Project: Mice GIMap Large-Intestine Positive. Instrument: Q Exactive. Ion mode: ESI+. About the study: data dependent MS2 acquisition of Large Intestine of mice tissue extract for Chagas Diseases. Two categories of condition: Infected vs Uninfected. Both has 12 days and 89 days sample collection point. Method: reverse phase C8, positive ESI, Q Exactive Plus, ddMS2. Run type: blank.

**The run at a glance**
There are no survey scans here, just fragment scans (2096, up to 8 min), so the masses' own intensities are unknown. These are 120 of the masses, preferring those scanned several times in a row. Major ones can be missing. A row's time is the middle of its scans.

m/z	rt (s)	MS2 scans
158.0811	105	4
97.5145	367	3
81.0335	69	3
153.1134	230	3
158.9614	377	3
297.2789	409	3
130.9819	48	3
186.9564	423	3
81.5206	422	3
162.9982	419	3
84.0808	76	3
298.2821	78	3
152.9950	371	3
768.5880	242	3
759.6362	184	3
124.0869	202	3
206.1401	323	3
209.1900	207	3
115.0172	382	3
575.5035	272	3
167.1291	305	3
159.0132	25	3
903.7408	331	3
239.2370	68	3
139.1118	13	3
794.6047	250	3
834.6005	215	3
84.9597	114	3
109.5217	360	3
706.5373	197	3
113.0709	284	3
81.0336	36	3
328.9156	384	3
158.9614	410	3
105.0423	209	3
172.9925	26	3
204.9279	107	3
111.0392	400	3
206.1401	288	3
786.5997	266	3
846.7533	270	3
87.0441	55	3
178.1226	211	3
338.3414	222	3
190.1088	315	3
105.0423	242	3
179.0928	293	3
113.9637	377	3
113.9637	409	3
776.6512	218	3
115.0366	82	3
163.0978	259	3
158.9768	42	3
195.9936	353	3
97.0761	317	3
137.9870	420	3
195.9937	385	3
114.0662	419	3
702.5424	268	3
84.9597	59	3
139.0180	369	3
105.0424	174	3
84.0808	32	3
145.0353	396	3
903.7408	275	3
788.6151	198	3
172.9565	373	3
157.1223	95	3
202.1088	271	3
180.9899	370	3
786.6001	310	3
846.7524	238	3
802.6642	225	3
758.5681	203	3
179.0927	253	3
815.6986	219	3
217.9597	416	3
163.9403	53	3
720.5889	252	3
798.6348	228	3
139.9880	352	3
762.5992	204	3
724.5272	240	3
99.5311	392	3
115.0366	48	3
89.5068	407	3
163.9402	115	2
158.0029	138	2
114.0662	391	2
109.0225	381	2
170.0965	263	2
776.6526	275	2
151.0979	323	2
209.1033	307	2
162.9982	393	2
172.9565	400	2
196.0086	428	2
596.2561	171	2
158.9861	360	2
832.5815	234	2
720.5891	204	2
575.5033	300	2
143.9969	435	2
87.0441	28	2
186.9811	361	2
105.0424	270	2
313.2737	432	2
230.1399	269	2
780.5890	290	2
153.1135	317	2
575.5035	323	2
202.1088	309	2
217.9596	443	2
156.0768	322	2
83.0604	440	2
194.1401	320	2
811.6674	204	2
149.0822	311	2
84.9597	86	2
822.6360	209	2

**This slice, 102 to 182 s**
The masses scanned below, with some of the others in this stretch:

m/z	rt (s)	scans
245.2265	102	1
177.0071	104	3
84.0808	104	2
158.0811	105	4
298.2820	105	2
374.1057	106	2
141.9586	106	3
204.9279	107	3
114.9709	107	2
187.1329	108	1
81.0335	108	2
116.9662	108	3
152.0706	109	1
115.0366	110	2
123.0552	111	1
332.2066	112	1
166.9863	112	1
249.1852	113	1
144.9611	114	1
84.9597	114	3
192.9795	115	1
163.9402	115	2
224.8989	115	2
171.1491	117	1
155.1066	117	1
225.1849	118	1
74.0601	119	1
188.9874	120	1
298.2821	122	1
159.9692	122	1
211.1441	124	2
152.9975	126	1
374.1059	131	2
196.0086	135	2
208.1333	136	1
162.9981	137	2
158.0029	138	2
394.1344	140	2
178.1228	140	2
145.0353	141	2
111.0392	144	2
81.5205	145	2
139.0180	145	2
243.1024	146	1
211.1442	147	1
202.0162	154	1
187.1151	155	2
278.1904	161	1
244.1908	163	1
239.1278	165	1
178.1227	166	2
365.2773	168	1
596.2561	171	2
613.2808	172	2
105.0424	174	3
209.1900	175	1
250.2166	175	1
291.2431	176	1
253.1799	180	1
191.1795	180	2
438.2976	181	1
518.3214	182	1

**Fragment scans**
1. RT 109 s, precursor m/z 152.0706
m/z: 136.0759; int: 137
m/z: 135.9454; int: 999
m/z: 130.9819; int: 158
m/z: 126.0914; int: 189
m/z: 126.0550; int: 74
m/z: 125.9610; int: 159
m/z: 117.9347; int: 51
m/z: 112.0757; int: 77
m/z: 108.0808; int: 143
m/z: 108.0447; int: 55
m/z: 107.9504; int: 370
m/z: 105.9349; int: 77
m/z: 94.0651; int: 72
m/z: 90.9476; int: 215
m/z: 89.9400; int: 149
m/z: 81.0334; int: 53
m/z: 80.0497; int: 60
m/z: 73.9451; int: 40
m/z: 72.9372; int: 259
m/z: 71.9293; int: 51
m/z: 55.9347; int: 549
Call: Best ion formula, uncertain: C8H10NO2+. Some main peaks are unassigned, so the spectrum may be mixed.

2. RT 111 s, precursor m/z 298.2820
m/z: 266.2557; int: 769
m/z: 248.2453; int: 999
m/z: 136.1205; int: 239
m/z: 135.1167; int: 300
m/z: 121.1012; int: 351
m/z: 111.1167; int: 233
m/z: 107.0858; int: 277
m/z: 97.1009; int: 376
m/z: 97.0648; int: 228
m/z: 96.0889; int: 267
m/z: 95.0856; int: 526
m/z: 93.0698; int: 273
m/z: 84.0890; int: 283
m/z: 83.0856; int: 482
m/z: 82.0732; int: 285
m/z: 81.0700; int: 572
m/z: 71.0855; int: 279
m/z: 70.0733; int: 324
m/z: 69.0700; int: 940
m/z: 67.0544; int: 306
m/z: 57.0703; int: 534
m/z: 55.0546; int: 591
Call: The ion is C19H37O2+. What was isolated is the M+1 isotope of that ion.

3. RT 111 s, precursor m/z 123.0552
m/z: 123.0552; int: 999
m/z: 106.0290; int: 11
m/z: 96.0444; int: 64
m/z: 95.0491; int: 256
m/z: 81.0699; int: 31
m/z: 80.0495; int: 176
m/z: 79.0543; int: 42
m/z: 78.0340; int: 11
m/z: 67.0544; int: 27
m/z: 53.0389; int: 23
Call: The ion is C6H7N2O+.

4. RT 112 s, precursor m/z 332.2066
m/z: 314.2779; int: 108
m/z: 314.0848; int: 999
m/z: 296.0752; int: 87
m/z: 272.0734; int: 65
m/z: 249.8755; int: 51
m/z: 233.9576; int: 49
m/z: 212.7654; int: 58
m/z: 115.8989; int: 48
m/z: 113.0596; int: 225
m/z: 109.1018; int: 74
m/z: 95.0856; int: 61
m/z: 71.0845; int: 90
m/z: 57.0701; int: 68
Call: Best ion formula, uncertain: C16H30NO6+. This scan alone may not settle the call.

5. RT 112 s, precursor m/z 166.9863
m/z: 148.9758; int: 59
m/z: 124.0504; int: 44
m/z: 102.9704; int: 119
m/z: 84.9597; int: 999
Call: Likely inorganic or metal-containing ion.

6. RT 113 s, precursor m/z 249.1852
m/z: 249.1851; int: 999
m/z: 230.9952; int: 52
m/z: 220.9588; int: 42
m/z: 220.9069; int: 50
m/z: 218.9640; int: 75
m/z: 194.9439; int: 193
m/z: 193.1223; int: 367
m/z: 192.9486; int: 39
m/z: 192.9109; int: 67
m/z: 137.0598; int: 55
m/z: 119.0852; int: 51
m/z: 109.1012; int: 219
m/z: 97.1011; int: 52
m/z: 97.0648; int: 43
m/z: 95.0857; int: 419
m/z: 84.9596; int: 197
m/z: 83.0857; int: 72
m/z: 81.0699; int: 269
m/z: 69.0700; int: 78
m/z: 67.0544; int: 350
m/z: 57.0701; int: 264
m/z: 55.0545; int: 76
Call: C16H25O2+; most likely C16H24O2 as [M+H]+. No structure assigned.
Fragment ions:
- 55.0545 C4H7+
- 57.0701 C4H9+
- 67.0544 C5H7+
- 69.0700 C5H9+
- 81.0699 C6H9+
- 83.0857 C6H11+
- 95.0857 C7H11+
- 97.0648 C6H9O+
- 97.1011 C7H13+
- 109.1012 C8H13+
- 119.0852 C9H11+
- 137.0598 C8H9O2+
- 193.1223 C12H17O2+ (loss of C4H8)
- 249.1851 C16H25O2+ precursor

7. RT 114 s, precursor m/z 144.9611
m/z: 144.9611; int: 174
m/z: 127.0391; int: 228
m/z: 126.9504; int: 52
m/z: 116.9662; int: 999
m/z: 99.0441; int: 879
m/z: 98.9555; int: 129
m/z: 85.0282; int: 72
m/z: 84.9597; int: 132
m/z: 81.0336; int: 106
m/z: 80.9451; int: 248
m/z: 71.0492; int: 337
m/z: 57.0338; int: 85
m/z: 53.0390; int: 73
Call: Mass differences fit CO to 116.9662, CH2O2 to 98.9555, CH2O2 + H2O to 80.9451. No confident formula. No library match.

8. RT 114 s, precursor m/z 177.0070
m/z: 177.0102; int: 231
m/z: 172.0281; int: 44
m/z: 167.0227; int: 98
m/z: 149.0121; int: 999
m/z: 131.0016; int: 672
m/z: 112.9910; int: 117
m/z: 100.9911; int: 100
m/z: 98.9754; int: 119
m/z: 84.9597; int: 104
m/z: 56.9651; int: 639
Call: Reads as calcium adduct ion (CaC4H9O5+).

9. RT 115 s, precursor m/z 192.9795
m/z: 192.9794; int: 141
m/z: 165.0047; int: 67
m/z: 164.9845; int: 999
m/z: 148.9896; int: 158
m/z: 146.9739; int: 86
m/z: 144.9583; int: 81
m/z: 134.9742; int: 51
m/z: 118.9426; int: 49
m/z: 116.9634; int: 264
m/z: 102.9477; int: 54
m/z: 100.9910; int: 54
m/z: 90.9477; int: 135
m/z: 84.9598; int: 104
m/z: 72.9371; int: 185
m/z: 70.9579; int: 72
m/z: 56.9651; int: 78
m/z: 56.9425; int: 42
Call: Reads as iron adduct ion (FeC4H9O5+).

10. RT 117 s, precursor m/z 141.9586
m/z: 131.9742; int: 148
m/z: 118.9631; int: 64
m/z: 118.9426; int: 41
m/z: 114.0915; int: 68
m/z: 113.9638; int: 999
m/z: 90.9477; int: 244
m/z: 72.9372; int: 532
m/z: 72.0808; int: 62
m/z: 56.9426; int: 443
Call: Likely inorganic or metal-containing ion.

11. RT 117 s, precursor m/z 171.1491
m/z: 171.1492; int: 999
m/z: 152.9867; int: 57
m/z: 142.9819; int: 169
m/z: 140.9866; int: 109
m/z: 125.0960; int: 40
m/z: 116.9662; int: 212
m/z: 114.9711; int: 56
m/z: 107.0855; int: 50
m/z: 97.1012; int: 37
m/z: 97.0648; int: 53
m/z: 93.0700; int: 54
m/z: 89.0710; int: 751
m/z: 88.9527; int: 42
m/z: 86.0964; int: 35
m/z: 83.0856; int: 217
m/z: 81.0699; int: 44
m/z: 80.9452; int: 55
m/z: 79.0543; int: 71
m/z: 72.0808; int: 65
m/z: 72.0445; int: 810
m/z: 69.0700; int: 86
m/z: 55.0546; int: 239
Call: C9H19N2O+; most likely C9H18N2O as [M+H]+. No structure assigned.
Candidates for C9H18N2O [M+H]+, with the chance of each:
- 3-Cyclohexyl-1,1-dimethylurea, CN(C)C(=O)NC1CCCCC1, p=22%
- other, p=78%
Fragment ions:
- 55.0546 C4H7+
- 69.0700 C5H9+
- 72.0445 C3H6NO+ (loss of C6H13N)
- 72.0808 C4H10N+ (loss of C5H9NO)
- 79.0543 C6H7+
- 81.0699 C6H9+ (loss of C3H10N2O)
- 83.0856 C6H11+ (loss of C3H8N2O)
- 86.0964 C5H12N+ (loss of C4H7NO)
- 89.0710 C3H9N2O+ (loss of C6H10)
- 93.0700 C7H9+
- 97.0648 C6H9O+ (loss of C3H10N2)
- 97.1012 C7H13+ (loss of C2H6N2O)
- 107.0855 C8H11+
- 125.0960 C8H13O+ (loss of CH6N2)
- 171.1492 C9H19N2O+ precursor

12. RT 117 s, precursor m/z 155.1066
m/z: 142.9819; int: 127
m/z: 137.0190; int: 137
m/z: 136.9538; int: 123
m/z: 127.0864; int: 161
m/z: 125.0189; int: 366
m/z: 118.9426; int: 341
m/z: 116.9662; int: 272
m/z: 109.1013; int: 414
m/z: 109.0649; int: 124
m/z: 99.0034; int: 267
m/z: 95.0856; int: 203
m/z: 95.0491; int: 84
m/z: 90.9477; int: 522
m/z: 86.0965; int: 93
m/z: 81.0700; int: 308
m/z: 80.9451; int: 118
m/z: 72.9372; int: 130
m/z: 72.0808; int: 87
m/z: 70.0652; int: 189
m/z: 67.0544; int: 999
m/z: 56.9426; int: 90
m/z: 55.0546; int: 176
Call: Mass differences fit CH2O2 to 109.1013, C2H6O to 109.0649, C2H4O2 to 95.0856. Fragments with one fitting formula: 127.0864 C6H11N2O+, 109.1013 C8H13+, 109.0649 C7H9O+, 95.0856 C7H11+, 95.0491 C6H7O+, 86.0965 C5H12N+, 81.0700 C6H9+, 67.0544 C5H7+, 55.0546 C4H7+. No confident formula. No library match.

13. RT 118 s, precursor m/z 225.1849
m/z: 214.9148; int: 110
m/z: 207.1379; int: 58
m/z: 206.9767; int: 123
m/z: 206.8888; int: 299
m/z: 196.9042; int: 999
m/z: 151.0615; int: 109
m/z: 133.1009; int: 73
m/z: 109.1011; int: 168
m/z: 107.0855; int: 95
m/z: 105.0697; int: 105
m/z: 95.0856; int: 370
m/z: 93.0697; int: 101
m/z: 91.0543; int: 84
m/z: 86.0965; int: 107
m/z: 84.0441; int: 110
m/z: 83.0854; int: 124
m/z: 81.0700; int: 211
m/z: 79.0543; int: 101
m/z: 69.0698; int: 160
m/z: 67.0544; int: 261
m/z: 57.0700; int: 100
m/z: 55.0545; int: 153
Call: Fragments with one fitting formula: 109.1011 C8H13+, 107.0855 C8H11+, 95.0856 C7H11+, 93.0697 C7H9+, 83.0854 C6H11+, 81.0700 C6H9+, 79.0543 C6H7+, 69.0698 C5H9+, 67.0544 C5H7+, 57.0700 C4H9+, 55.0545 C4H7+. No confident formula. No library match.

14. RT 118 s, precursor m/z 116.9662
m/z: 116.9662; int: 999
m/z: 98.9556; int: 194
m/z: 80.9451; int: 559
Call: Likely inorganic or metal-containing ion.

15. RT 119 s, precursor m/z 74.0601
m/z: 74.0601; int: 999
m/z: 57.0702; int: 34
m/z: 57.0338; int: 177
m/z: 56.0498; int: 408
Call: Tentatively Aminoacetone, CC(=O)CN (C3H7NO, [M+H]+).
Candidates for C3H7NO [M+H]+, with the chance of each:
- Aminoacetone, CC(=O)CN, p=52%
- other, p=48%
Fragment ions:
- 56.0498 C3H6N+ (loss of H2O)
- 57.0338 C3H5O+ (loss of NH3)
- 74.0601 C3H8NO+ precursor

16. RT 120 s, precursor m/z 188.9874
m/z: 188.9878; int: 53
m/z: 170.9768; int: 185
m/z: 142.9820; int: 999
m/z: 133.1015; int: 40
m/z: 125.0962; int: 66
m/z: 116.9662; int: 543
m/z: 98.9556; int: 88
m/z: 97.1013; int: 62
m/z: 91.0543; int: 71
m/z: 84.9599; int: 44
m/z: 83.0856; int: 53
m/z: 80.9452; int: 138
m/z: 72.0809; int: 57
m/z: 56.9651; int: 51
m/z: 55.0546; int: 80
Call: Mass differences fit H2O to 170.9768, CH2O2 to 142.9820. No confident formula. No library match.

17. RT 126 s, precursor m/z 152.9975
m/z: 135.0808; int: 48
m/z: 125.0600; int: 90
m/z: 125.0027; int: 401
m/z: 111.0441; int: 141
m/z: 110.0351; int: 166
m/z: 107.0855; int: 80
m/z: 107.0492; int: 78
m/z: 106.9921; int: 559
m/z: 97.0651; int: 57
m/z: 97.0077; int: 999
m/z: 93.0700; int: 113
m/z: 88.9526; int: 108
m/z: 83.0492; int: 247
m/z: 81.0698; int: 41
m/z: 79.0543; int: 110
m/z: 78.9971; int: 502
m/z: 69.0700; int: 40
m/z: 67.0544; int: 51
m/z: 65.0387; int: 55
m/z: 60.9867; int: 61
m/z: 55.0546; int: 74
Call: Likely metal adduct ion.

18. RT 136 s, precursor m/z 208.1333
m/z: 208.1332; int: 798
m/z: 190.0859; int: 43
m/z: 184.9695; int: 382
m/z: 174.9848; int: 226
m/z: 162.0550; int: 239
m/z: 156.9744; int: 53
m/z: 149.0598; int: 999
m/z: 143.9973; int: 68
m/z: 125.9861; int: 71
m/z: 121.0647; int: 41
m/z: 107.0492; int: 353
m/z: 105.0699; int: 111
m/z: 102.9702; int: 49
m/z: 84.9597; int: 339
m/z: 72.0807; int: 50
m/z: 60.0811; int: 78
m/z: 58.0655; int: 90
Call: The ion is C12H18NO2+. This ion alone may not settle the call.
Fragment ions:
- 58.0655 C3H8N+
- 60.0811 C3H10N+
- 72.0807 C4H10N+
- 105.0699 C8H9+
- 107.0492 C7H7O+
- 121.0647 C8H9O+ (loss of C4H9NO)
- 149.0598 C9H9O2+ (loss of C3H9N)
- 208.1332 C12H18NO2+ precursor

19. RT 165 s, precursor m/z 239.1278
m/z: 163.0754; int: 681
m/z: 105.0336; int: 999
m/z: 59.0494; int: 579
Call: C13H19O4+; most likely C13H18O4 as [M+H]+. No structure assigned.
Candidates for C13H18O4 [M+H]+, with the chance of each:
- 2-[2-(2-methoxyethoxy)ethoxy]-1-phenylethanone, COCCOCCOCC(=O)c1ccccc1, p=14%
- 1-(2-hydroxypropoxy)propan-2-yl benzoate, CC(O)COCC(C)OC(=O)c1ccccc1, p=9%
- other, p=77%
Fragment ions:
- 59.0494 C3H7O+
- 105.0336 C7H5O+
- 163.0754 C10H11O2+ (loss of C3H8O2)

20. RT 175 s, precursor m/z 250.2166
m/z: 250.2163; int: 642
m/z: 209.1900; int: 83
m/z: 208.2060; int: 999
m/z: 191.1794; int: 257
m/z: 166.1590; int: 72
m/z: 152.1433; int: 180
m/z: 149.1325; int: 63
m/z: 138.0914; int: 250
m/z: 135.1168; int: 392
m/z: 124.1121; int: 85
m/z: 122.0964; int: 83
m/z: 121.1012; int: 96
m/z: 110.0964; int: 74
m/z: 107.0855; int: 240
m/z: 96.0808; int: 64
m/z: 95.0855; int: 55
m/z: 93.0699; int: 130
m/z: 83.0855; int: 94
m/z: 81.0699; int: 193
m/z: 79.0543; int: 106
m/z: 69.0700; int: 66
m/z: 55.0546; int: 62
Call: The ion is C16H28NO+.
Fragment ions:
- 55.0546 C4H7+
- 69.0700 C5H9+
- 79.0543 C6H7+
- 81.0699 C6H9+
- 83.0855 C6H11+
- 93.0699 C7H9+
- 95.0855 C7H11+
- 96.0808 C6H10N+
- 107.0855 C8H11+
- 110.0964 C7H12N+
- 121.1012 C9H13+
- 122.0964 C8H12N+
- 124.1121 C8H14N+
- 135.1168 C10H15+
- 138.0914 C8H12NO+
- 149.1325 C11H17+
- 152.1433 C10H18N+ (loss of C6H10O)
- 166.1590 C11H20N+ (loss of C5H8O)
- 191.1794 C14H23+ (loss of C2H5NO)
- 208.2060 C14H26N+ (loss of C2H2O)
- 209.1900 C14H25O+ (loss of C2H3N)
- 250.2163 C16H28NO+ precursor

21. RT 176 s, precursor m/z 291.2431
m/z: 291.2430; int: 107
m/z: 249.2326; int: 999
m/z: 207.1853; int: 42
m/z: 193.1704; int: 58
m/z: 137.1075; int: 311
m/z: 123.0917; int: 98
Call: Best ion formula, uncertain: C18H31N2O+.
Fragment ions:
- 123.0917 C7H11N2+
- 137.1075 C8H13N2+
- 193.1704 C12H21N2+ (loss of C6H10O)
- 207.1853 C13H23N2+ (loss of C5H8O)
- 249.2326 C16H29N2+ (loss of C2H2O)
- 291.2430 C18H31N2O+ precursor

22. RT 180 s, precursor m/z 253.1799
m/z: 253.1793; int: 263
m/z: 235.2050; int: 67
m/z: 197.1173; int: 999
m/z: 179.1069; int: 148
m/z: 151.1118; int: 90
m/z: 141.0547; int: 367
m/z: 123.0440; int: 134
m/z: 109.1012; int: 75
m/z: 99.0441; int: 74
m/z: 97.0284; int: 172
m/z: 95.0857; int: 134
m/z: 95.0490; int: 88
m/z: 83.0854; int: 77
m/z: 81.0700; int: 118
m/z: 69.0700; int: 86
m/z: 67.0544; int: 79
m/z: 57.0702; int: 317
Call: C15H25O3+; most likely C15H24O3 as [M+H]+. No structure assigned.
Candidates for C15H24O3 [M+H]+, with the chance of each:
- 5,7-ditert-butyl-8-oxabicyclo[3.2.1]octane-3,6-dione, CC(C)(C)C1C(=O)C2(C(C)(C)C)CC(=O)CC1O2, p=9%
- CC(C)(C)CC(=O)C=CC=CC(=O)OC(C)(C)C (in silico), p=4%
- other, p=87%
Fragment ions:
- 57.0702 C4H9+
- 67.0544 C5H7+
- 69.0700 C5H9+
- 81.0700 C6H9+
- 83.0854 C6H11+
- 95.0490 C6H7O+
- 95.0857 C7H11+
- 97.0284 C5H5O2+
- 99.0441 C5H7O2+
- 109.1012 C8H13+
- 123.0440 C7H7O2+
- 141.0547 C7H9O3+
- 151.1118 C10H15O+
- 179.1069 C11H15O2+ (loss of C4H10O)
- 197.1173 C11H17O3+ (loss of C4H8)
- 253.1793 C15H25O3+ precursor

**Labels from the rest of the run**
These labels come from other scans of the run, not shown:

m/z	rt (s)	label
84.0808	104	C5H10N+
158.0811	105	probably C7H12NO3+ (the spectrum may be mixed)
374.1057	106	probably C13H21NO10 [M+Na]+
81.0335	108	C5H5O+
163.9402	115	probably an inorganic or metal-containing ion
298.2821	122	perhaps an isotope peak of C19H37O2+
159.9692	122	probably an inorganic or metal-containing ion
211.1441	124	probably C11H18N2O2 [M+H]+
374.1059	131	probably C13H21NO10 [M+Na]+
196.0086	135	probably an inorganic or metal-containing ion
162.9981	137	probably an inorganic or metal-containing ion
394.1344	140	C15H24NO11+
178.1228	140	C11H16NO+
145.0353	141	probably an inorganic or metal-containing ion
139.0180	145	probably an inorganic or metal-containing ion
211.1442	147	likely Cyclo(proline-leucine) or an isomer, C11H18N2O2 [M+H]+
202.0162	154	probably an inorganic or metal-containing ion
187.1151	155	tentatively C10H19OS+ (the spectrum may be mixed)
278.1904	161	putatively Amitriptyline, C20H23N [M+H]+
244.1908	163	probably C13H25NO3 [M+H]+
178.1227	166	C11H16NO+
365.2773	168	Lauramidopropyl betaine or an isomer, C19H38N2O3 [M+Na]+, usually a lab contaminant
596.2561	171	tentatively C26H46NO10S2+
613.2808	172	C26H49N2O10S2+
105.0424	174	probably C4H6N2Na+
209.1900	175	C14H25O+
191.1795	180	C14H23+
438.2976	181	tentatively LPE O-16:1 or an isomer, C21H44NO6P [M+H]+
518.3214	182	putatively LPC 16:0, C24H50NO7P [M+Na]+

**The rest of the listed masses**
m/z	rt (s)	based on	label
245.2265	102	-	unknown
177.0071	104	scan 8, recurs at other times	probably a calcium adduct ion (perhaps background, or a peak's tail)
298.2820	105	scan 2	perhaps an isotope peak of C19H37O2+
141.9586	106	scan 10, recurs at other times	probably an inorganic or metal-containing ion (perhaps background, or a peak's tail)
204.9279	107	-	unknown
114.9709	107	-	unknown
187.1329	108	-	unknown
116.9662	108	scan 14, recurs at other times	probably an inorganic or metal-containing ion (perhaps background, or a peak's tail)
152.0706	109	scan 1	tentatively C8H10NO2+ (the spectrum may be mixed)
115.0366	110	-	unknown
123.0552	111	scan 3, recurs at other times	probably C6H7N2O+ (perhaps background, or a peak's tail)
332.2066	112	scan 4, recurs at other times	tentatively C16H30NO6+ (perhaps background, or a peak's tail)
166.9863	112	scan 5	probably an inorganic or metal-containing ion
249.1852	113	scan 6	probably C16H24O2 [M+H]+
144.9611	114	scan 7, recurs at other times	unknown (perhaps background, or a peak's tail)
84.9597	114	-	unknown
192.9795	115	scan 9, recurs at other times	probably an iron adduct ion (perhaps background, or a peak's tail)
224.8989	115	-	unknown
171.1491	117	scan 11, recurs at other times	probably C9H18N2O [M+H]+ (perhaps background, or a peak's tail)
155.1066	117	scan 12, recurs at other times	unknown (perhaps background, or a peak's tail)
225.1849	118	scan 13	unknown
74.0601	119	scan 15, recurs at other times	tentatively Aminoacetone, C3H7NO [M+H]+ (perhaps background, or a peak's tail)
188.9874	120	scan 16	unknown
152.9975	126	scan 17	probably a metal adduct ion
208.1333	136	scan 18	probably C12H18NO2+
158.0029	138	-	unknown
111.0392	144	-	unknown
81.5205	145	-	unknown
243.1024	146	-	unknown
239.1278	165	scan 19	probably C13H18O4 [M+H]+
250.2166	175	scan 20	C16H28NO+
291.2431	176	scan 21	tentatively C18H31N2O+
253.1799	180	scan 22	probably C15H24O3 [M+H]+